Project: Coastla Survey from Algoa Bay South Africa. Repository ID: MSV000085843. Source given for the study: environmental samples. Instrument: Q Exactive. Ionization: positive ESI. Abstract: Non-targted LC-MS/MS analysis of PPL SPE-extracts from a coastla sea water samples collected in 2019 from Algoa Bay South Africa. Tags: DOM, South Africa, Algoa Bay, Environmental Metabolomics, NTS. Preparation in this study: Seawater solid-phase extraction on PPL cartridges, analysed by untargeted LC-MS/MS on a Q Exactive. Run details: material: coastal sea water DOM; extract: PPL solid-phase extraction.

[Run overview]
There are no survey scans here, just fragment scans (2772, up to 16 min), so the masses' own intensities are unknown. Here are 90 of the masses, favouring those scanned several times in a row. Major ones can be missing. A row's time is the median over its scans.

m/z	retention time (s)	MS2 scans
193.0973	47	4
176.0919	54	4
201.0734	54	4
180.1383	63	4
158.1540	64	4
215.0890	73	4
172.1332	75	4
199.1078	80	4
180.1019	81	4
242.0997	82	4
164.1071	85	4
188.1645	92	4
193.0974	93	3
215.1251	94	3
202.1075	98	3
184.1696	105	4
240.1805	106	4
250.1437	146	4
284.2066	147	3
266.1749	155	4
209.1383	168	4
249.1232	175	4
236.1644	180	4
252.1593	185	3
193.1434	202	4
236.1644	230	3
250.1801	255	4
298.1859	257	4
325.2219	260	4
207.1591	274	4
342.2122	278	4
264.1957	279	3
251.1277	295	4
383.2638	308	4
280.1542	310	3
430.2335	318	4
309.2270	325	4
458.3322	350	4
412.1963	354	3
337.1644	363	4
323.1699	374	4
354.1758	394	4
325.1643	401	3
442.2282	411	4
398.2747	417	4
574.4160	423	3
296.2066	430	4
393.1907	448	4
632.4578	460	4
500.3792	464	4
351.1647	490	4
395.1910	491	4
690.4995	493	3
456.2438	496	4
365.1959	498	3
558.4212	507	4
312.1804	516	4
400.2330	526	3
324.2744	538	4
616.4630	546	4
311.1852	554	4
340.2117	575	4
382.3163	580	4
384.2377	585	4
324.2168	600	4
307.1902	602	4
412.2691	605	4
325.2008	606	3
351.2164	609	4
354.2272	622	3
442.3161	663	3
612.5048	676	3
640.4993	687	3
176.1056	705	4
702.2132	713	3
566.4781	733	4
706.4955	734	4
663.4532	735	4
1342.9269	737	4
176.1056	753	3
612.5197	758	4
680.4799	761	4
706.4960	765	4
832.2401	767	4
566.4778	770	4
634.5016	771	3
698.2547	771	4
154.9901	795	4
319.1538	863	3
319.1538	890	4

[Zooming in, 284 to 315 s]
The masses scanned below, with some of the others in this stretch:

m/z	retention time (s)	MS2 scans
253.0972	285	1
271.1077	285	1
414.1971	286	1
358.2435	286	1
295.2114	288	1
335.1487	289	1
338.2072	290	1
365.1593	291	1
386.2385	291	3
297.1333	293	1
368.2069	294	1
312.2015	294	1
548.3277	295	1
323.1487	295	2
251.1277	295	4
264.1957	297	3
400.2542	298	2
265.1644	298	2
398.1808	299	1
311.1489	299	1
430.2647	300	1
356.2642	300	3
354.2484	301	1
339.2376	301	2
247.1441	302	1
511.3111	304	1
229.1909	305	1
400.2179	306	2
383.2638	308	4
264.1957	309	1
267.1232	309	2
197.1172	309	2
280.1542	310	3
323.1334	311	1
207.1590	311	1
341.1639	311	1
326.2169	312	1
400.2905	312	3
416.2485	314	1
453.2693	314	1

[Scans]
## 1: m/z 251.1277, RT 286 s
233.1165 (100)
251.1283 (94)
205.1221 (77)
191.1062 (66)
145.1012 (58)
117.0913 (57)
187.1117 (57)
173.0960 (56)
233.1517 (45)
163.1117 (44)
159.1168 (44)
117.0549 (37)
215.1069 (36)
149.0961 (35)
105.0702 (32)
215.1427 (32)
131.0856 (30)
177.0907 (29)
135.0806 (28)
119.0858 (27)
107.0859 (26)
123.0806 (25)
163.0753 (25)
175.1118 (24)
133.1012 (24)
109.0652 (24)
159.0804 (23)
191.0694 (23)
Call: Ion C14H19O4+, likely [M+H]+ of C14H18O4; structure open.
Peaks:
105.0702 C8H9+
107.0859 C8H11+
109.0652 C7H9O+
117.0549 C5H9O3+
117.0913 C6H13O2+
119.0858 C9H11+
123.0806 C8H11O+
131.0856 C10H11+
149.0961 C10H13O+
159.0804 C11H11O+ (C3H8O3 lost)
159.1168 C12H15+ (C2H4O4 lost)
163.0753 C10H11O2+ (C4H8O2 lost)
163.1117 C11H15O+ (C3H4O3 lost)
173.0960 C12H13O+ (C2H6O3 lost)
175.1118 C12H15O+ (C2H4O3 lost)
177.0907 C11H13O2+ (C3H6O2 lost)
187.1117 C13H15O+ (CH2O2 + H2O lost)
191.1062 C12H15O2+ (C2H4O2 lost)
205.1221 C13H17O2+ (CH2O2 lost)
215.1069 C14H15O2+ (2 H2O lost)
233.1165 C14H17O3+ (H2O lost)
251.1283 C14H19O4+ precursor

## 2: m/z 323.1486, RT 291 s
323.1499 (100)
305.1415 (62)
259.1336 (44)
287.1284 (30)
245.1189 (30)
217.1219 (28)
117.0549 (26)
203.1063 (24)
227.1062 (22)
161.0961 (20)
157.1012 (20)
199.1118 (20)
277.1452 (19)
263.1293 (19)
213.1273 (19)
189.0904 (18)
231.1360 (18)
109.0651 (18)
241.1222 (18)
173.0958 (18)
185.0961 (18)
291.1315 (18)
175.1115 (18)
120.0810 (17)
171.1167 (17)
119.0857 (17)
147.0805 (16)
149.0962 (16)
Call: Neutral losses: 2 H2O to 287.1284, CH2O2 + H2O to 259.1336, C6H10O5 to 161.0961. Small ions: 173.0958 C12H13O+, 171.1167 C13H15+, 157.1012 C12H13+, 149.0962 C10H13O+, 120.0810 C8H10N+, 119.0857 C9H11+, 117.0549 C5H9O3+, 109.0651 C7H9O+. Often a marker: 120.0810 (phenylalanine immonium); isomers are possible.

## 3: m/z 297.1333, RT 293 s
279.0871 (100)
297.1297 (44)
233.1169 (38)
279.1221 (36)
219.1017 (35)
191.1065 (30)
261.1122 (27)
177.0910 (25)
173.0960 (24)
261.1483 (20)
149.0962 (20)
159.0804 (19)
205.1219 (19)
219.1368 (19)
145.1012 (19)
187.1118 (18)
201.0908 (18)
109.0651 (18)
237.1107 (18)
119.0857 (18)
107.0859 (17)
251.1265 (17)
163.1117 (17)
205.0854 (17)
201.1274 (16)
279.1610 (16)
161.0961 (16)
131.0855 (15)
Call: Ion C15H21O6+, likely [M+H]+ of C15H20O6; structure open.
Peaks:
107.0859 C8H11+
109.0651 C7H9O+
119.0857 C9H11+
131.0855 C10H11+
149.0962 C10H13O+
159.0804 C11H11O+
161.0961 C11H13O+
163.1117 C11H15O+
173.0960 C12H13O+
177.0910 C11H13O2+
187.1118 C13H15O+
191.1065 C12H15O2+
201.0908 C13H13O2+
201.1274 C14H17O+ (CH4O5 lost)
205.0854 C12H13O3+ (C3H8O3 lost)
205.1219 C13H17O2+ (C2H4O4 lost)
219.1017 C13H15O3+ (C2H6O3 lost)
233.1169 C14H17O3+ (CH2O2 + H2O lost)
261.1122 C15H17O4+ (2 H2O lost)
279.1221 C15H19O5+ (H2O lost)

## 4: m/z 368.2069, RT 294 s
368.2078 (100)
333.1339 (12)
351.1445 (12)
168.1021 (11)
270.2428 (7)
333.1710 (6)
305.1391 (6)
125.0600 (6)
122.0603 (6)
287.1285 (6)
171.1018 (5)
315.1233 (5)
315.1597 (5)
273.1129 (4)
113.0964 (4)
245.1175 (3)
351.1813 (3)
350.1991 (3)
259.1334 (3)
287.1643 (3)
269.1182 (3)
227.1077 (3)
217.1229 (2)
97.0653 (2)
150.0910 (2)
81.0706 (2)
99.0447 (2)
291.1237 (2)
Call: Composition C19H30NO6+; not identified further.
Peaks:
81.0706 C6H9+
97.0653 C6H9O+
99.0447 C5H7O2+
113.0964 C7H13O+
125.0600 C7H9O2+
150.0910 C9H12NO+
168.1021 C9H14NO2+
171.1018 C9H15O3+
217.1229 C14H17O2+
259.1334 C16H19O3+
269.1182 C17H17O3+
273.1129 C16H17O4+
287.1285 C17H19O4+
287.1643 C18H23O3+
291.1237 C16H19O5+
305.1391 C17H21O5+
315.1597 C19H23O4+ (2 H2O + NH3 lost)
351.1813 C19H27O6+ (NH3 lost)
368.2078 C19H30NO6+ precursor

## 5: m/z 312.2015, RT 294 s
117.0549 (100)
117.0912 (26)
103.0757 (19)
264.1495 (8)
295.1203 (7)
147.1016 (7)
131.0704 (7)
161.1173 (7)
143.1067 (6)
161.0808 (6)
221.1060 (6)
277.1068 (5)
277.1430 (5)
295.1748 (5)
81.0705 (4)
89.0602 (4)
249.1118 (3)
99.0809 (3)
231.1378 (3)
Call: Ion C13H30NO7+, likely [M+NH4]+ of C13H26O7; structure open. Likely class: Carboxylic acids and derivatives.
Peaks:
103.0757 C5H11O2+
117.0549 C5H9O3+
117.0912 C6H13O2+
131.0704 C6H11O3+
143.1067 C8H15O2+
147.1016 C7H15O3+
161.0808 C7H13O4+
161.1173 C8H17O3+
295.1748 C13H27O7+ (NH3 lost)
Ranked candidates for C13H26O7 [M+NH4]+:
CCOCCOCCOCCOCCOCC(=O)OC 0.23
CCOC(=O)COCCOCCOCCOCCOC 0.06
not listed 0.71

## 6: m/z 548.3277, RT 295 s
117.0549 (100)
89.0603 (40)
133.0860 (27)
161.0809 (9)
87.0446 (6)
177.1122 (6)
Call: Likely COC(=O)COCCOCCOCCOCCOCCOCCOCCOCCOCCOCCO (C23H46O13, [M+NH4]+). Likely class: Carboxylic acids and derivatives.
Peaks:
87.0446 C4H7O2+
89.0603 C4H9O2+ from *CCOCCO
117.0549 C5H9O3+
161.0809 C7H13O4+
177.1122 C8H17O4+ from *CCOCCOCCOCCO
Ranked candidates for C23H46O13 [M+NH4]+:
COC(=O)COCCOCCOCCOCCOCCOCCOCCOCCOCCOCCO 0.73
O=C(O)CCOCCOCCOCCOCCOCCOCCOCCOCCOCCOCCO 0.04
not listed 0.23

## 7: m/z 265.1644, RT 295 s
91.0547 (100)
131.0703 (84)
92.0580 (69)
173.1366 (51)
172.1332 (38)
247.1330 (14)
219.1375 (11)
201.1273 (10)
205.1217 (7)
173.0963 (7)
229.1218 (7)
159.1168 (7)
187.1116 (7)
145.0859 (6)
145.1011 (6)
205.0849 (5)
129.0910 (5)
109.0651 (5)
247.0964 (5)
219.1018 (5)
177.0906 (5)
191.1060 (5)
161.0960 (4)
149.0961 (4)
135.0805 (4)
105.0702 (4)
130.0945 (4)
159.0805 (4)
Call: Ion C12H25O6+, likely [M+H]+ of C12H24O6; structure open.
Peaks:
91.0547 C7H7+
105.0702 C8H9+
109.0651 C7H9O+
129.0910 C7H13O2+
131.0703 C6H11O3+
149.0961 C10H13O+
161.0960 C11H13O+
177.0906 C11H13O2+
Ranked candidates for C12H24O6 [M+H]+:
18-Crown-6, C1COCCOCCOCCOCCOCCO1 0.17
not listed 0.83

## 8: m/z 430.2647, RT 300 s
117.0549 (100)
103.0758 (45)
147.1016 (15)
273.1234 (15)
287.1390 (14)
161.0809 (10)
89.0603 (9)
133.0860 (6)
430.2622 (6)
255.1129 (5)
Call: Tentatively COCCOCCOCCOCCOCCOCCOCCOCC(=O)OC (C18H36O10, [M+NH4]+). Likely class: Carboxylic acids and derivatives.
Peaks:
89.0603 C4H9O2+
103.0758 C5H11O2+
117.0549 C5H9O3+
147.1016 C7H15O3+
161.0809 C7H13O4+
430.2622 C18H40NO10+ precursor
Ranked candidates for C18H36O10 [M+NH4]+:
COCCOCCOCCOCCOCCOCCOCCOCC(=O)OC 0.68
COCCOCCOCCOCCOCCOCCOCCOCCC(=O)O 0.05
not listed 0.27

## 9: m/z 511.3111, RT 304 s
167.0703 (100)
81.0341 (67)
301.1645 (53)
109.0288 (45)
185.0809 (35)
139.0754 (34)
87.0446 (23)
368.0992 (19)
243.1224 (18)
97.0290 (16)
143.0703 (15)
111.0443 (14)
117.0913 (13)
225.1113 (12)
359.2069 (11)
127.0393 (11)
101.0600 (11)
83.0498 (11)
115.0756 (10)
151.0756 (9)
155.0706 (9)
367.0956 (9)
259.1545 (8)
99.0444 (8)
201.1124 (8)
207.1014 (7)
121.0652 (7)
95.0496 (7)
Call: Ion C24H47O11+, likely [M+H]+ of C24H46O11; structure open.
Peaks:
81.0341 C5H5O+
83.0498 C5H7O+
87.0446 C4H7O2+
95.0496 C6H7O+
97.0290 C5H5O2+
99.0444 C5H7O2+
101.0600 C5H9O2+
109.0288 C6H5O2+
111.0443 C6H7O2+
115.0756 C6H11O2+
117.0913 C6H13O2+
121.0652 C8H9O+
127.0393 C6H7O3+
139.0754 C8H11O2+
143.0703 C7H11O3+
151.0756 C9H11O2+
155.0706 C8H11O3+
167.0703 C9H11O3+
185.0809 C9H13O4+
201.1124 C10H17O4+
207.1014 C12H15O3+
225.1113 C12H17O4+
243.1224 C12H19O5+
259.1545 C13H23O5+

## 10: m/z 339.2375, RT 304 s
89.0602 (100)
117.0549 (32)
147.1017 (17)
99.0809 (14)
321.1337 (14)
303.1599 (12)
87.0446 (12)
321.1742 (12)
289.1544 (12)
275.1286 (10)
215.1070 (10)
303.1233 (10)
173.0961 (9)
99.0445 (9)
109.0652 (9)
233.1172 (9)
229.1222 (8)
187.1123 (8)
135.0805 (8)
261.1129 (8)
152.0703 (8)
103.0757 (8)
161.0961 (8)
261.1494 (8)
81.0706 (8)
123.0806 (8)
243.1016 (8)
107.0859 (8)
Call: Ion C16H35O7+, likely [M+H]+ of C16H34O7; structure open. Likely class: Organooxygen compounds.
Peaks:
81.0706 C6H9+
87.0446 C4H7O2+
89.0602 C4H9O2+
99.0445 C5H7O2+
99.0809 C6H11O+
103.0757 C5H11O2+
107.0859 C8H11+
109.0652 C7H9O+
117.0549 C5H9O3+
123.0806 C8H11O+
147.1017 C7H15O3+
161.0961 C11H13O+
173.0961 C12H13O+

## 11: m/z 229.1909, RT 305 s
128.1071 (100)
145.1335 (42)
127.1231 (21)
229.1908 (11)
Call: Ion C12H25N2O2+, likely [M+H]+ of C12H24N2O2; structure open. Likely class: Fatty Acyls.
Peaks:
127.1231 C7H15N2+
128.1071 C7H14NO+
145.1335 C7H17N2O+ (C5H8O lost)
229.1908 C12H25N2O2+ precursor
Ranked candidates for C12H24N2O2 [M+H]+:
N-[2-(pentanoylamino)ethyl]pentanamide, CCCCC(=O)NCCNC(=O)CCCC 0.08
3-methyl-N-[2-(3-methylbutanoylamino)ethyl]butanamide, CC(C)CC(=O)NCCNC(=O)CC(C)C 0.05
not listed 0.87

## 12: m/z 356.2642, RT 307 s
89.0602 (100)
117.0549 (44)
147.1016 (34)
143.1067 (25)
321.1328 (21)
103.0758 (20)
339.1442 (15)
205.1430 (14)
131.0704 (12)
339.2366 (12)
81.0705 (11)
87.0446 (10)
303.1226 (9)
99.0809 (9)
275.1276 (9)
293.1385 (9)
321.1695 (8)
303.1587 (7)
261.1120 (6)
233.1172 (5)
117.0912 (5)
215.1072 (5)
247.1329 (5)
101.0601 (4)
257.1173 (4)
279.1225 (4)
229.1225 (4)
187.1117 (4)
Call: Appears at about the same time as scan 10, and the two masses fit one molecule, C16H34O7, as [M+H]+ there and [M+NH4]+ here. That would make the ion C16H38NO7+.
Peaks:
81.0705 C6H9+
87.0446 C4H7O2+
89.0602 C4H9O2+
99.0809 C6H11O+
101.0601 C5H9O2+
103.0758 C5H11O2+
117.0549 C5H9O3+
117.0912 C6H13O2+
131.0704 C6H11O3+
143.1067 C8H15O2+
147.1016 C7H15O3+
Ranked candidates for C16H34O7 [M+NH4]+:
OCCCOCCCOCCCOCCCOCCOCCO (in silico) 0.08
CC(O)COC(C)COC(C)COC(C)COCCOCCO 0.06
not listed 0.86

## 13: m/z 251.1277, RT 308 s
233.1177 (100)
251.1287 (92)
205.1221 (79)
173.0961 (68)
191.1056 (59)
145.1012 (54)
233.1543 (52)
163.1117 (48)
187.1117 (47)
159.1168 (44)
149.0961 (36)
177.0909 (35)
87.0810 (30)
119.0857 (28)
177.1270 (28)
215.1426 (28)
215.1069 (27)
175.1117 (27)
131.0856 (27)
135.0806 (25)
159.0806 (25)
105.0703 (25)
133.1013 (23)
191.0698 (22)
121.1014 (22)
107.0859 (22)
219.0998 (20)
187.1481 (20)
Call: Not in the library, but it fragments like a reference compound (CC(C(=O)O)=C1CCC2(C)CCC(=O)C(C)C2C1=O) offset by -14.0157 = -CH2. So [M+H]+ of C14H18O4. The link is tentative.
Peaks:
105.0703 C8H9+
107.0859 C8H11+
119.0857 C9H11+
131.0856 C10H11+
149.0961 C10H13O+
159.0806 C11H11O+ (C3H8O3 lost)
159.1168 C12H15+ (C2H4O4 lost)
163.1117 C11H15O+ (C3H4O3 lost)
173.0961 C12H13O+ (C2H6O3 lost)
175.1117 C12H15O+ (C2H4O3 lost)
177.0909 C11H13O2+ (C3H6O2 lost)
177.1270 C12H17O+ (C2H2O3 lost)
187.1117 C13H15O+ (CH2O2 + H2O lost)
205.1221 C13H17O2+ (CH2O2 lost)
215.1069 C14H15O2+ (2 H2O lost)
233.1177 C14H17O3+ (H2O lost)
251.1287 C14H19O4+ precursor

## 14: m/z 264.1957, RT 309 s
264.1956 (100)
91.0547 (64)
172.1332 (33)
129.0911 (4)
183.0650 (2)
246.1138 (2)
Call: Ion C16H26NO2+, likely [M]+ of C16H26NO2; structure open.
Peaks:
91.0547 C7H7+
129.0911 C7H13O2+
172.1332 C9H18NO2+ (C7H8 lost)
264.1956 C16H26NO2+ precursor
Ranked candidates:
COC(=O)CCCCC[N+](C)(C)Cc1ccccc1 as [M]+ (in silico) 0.21
methyl 6-[benzyl(ethyl)amino]hexanoate, CCN(CCCCCC(=O)OC)Cc1ccccc1 as [M+H]+ 0.09
not listed 0.70

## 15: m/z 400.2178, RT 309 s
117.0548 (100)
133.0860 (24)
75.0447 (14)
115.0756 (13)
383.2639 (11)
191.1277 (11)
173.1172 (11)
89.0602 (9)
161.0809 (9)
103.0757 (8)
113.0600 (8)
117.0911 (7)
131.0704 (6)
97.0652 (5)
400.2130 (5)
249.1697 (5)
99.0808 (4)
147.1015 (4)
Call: Ion C16H34NO10+, likely [M+NH4]+ of C16H30O10; structure open.
Peaks:
75.0447 C3H7O2+
89.0602 C4H9O2+
97.0652 C6H9O+
99.0808 C6H11O+
103.0757 C5H11O2+
113.0600 C6H9O2+
115.0756 C6H11O2+
117.0548 C5H9O3+
117.0911 C6H13O2+
131.0704 C6H11O3+
147.1015 C7H15O3+
161.0809 C7H13O4+
173.1172 C9H17O3+
191.1277 C9H19O4+
249.1697 C12H25O5+

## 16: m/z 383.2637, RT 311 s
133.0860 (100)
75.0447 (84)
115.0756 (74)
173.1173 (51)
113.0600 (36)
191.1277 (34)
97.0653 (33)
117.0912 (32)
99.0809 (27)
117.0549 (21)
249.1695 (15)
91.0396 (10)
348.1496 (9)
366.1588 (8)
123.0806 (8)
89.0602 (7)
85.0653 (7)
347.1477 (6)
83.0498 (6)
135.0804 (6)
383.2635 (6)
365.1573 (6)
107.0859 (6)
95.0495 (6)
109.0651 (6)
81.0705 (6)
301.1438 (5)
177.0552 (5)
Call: Ion C18H39O8+, likely [M+H]+ of C18H38O8; structure open. Likely class: Organooxygen compounds.
Peaks:
75.0447 C3H7O2+
81.0705 C6H9+
83.0498 C5H7O+
85.0653 C5H9O+
89.0602 C4H9O2+
91.0396 C3H7O3+
95.0495 C6H7O+
97.0653 C6H9O+
99.0809 C6H11O+
107.0859 C8H11+
109.0651 C7H9O+
113.0600 C6H9O2+
115.0756 C6H11O2+
117.0549 C5H9O3+
117.0912 C6H13O2+
123.0806 C8H11O+
173.1173 C9H17O3+
191.1277 C9H19O4+
249.1695 C12H25O5+
383.2635 C18H39O8+ precursor

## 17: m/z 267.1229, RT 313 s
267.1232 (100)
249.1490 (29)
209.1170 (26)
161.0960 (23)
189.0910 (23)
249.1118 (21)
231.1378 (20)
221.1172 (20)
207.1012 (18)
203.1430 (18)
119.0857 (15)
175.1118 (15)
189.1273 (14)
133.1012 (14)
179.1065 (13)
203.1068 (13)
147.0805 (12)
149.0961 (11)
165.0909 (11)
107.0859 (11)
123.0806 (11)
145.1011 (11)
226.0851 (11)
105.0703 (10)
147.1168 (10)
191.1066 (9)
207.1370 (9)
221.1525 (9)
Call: Composition C14H19O5+; not identified further.
Peaks:
105.0703 C8H9+
107.0859 C8H11+
119.0857 C9H11+
123.0806 C8H11O+
147.0805 C10H11O+
147.1168 C11H15+
149.0961 C10H13O+
161.0960 C11H13O+
165.0909 C10H13O2+
175.1118 C12H15O+ (C2H4O4 lost)
179.1065 C11H15O2+ (C3H4O3 lost)
189.0910 C12H13O2+ (C2H6O3 lost)
189.1273 C13H17O+ (CH2O4 lost)
191.1066 C12H15O2+ (C2H4O3 lost)
203.1068 C13H15O2+ (CH2O2 + H2O lost)
207.1012 C12H15O3+ (C2H4O2 lost)
209.1170 C12H17O3+ (C2H2O2 lost)
221.1172 C13H17O3+ (CH2O2 lost)
249.1118 C14H17O4+ (H2O lost)
267.1232 C14H19O5+ precursor

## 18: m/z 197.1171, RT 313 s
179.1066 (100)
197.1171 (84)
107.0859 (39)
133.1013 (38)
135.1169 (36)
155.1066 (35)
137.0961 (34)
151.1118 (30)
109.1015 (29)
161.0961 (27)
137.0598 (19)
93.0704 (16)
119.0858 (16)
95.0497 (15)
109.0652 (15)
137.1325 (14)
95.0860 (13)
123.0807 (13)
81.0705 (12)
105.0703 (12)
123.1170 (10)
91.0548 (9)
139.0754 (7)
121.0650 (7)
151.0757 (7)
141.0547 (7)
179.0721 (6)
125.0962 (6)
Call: [M+H]+ of C11H16O3; probably Loliolide, CC1(C)CC(O)CC2(C)OC(=O)C=C12 or a near isomer. Likely class: Benzofurans.
Peaks:
81.0705 C6H9+
91.0548 C7H7+
93.0704 C7H9+
95.0497 C6H7O+
95.0860 C7H11+
105.0703 C8H9+ (C3H8O3 lost)
107.0859 C8H11+ (C3H6O3 lost)
109.0652 C7H9O+ (C4H8O2 lost)
109.1015 C8H13+ (C3H4O3 lost)
119.0858 C9H11+ (C2H6O3 lost)
121.0650 C8H9O+ (C3H8O2 lost)
123.0807 C8H11O+ (C3H6O2 lost)
123.1170 C9H15+ (C2H2O3 lost)
125.0962 C8H13O+ (C3H4O2 lost)
135.1169 C10H15+ (CH2O3 lost)
137.0598 C8H9O2+ (C3H8O lost)
137.0961 C9H13O+ (C2H4O2 lost)
139.0754 C8H11O2+ (C3H6O lost)
141.0547 C7H9O3+ (C4H8 lost)
151.0757 C9H11O2+ (C2H6O lost)
151.1118 C10H15O+ (CH2O2 lost)
155.1066 C9H15O2+ (C2H2O lost)
161.0961 C11H13O+ (2 H2O lost)
179.1066 C11H15O2+ (H2O lost)
197.1171 C11H17O3+ precursor
Ranked candidates for C11H16O3 [M+H]+:
Loliolide, CC1(C)CC(O)CC2(C)OC(=O)C=C12 0.41
not listed 0.59

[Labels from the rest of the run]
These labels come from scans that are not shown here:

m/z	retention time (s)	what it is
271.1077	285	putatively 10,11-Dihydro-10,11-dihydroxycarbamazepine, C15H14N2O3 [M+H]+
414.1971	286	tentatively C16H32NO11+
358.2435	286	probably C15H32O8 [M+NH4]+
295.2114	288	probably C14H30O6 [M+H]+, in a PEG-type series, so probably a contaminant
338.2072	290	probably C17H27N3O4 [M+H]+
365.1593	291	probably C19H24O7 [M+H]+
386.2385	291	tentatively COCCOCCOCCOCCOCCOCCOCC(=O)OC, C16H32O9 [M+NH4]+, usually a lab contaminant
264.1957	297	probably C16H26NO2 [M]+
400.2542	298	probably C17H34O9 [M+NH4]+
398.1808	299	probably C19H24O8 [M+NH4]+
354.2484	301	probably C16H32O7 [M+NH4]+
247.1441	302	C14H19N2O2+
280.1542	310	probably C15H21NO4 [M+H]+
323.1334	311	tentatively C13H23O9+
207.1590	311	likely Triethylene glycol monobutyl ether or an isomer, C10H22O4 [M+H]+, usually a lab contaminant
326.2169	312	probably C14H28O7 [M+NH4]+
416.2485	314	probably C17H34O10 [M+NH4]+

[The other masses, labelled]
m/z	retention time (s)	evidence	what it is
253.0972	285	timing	probably [M+H-H2O]+ of the molecule that gives 271.1077 (putatively 10,11-Dihydro-10,11-dihydroxycarbamazepine)
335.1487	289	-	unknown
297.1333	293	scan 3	probably C15H20O6 [M+H]+
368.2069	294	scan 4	C19H30NO6+
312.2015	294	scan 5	probably C13H26O7 [M+NH4]+
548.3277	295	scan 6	likely COC(=O)COCCOCCOCCOCCOCCOCCOCCOCCOCCOCCO, C23H46O13 [M+NH4]+, usually a lab contaminant
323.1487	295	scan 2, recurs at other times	unknown (perhaps background, or a peak's tail)
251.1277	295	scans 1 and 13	probably C14H18O4 [M+H]+
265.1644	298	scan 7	probably C12H24O6 [M+H]+
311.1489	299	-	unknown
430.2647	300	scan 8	tentatively COCCOCCOCCOCCOCCOCCOCCOCC(=O)OC, C18H36O10 [M+NH4]+, usually a lab contaminant
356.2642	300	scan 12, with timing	probably [M+NH4]+ of the molecule that gives 339.2376 (C16H34O7), in a PEG-type series, so probably a contaminant
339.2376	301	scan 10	probably C16H34O7 [M+H]+, in a PEG-type series, so probably a contaminant
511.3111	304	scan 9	probably C24H46O11 [M+H]+
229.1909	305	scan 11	probably C12H24N2O2 [M+H]+
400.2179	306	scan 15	probably C16H30O10 [M+NH4]+
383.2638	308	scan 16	probably C18H38O8 [M+H]+, in a PEG-type series, so probably a contaminant
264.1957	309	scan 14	probably C16H26NO2 [M]+
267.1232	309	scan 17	C14H19O5+
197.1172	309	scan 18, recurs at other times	likely Loliolide or an isomer, C11H16O3 [M+H]+ (perhaps background, or a peak's tail)
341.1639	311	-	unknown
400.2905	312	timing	probably [M+NH4]+ of the molecule that gives 383.2638 (C18H38O8), in a PEG-type series, so probably a contaminant
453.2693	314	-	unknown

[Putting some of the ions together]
- At 285 s, 2 masses probably come from one molecule, putatively 10,11-Dihydro-10,11-dihydroxycarbamazepine (C15H14N2O3): 271.1077 [M+H]+ and 253.0972 [M+H-H2O]+.
- At 301 s, 2 masses probably come from one molecule, C16H34O7, in a PEG-type series, so probably a contaminant: 339.2376 [M+H]+ and 356.2642 [M+NH4]+.
- At 308 s, 2 masses probably come from one molecule, C18H38O8, in a PEG-type series, so probably a contaminant: 383.2638 [M+H]+ and 400.2905 [M+NH4]+.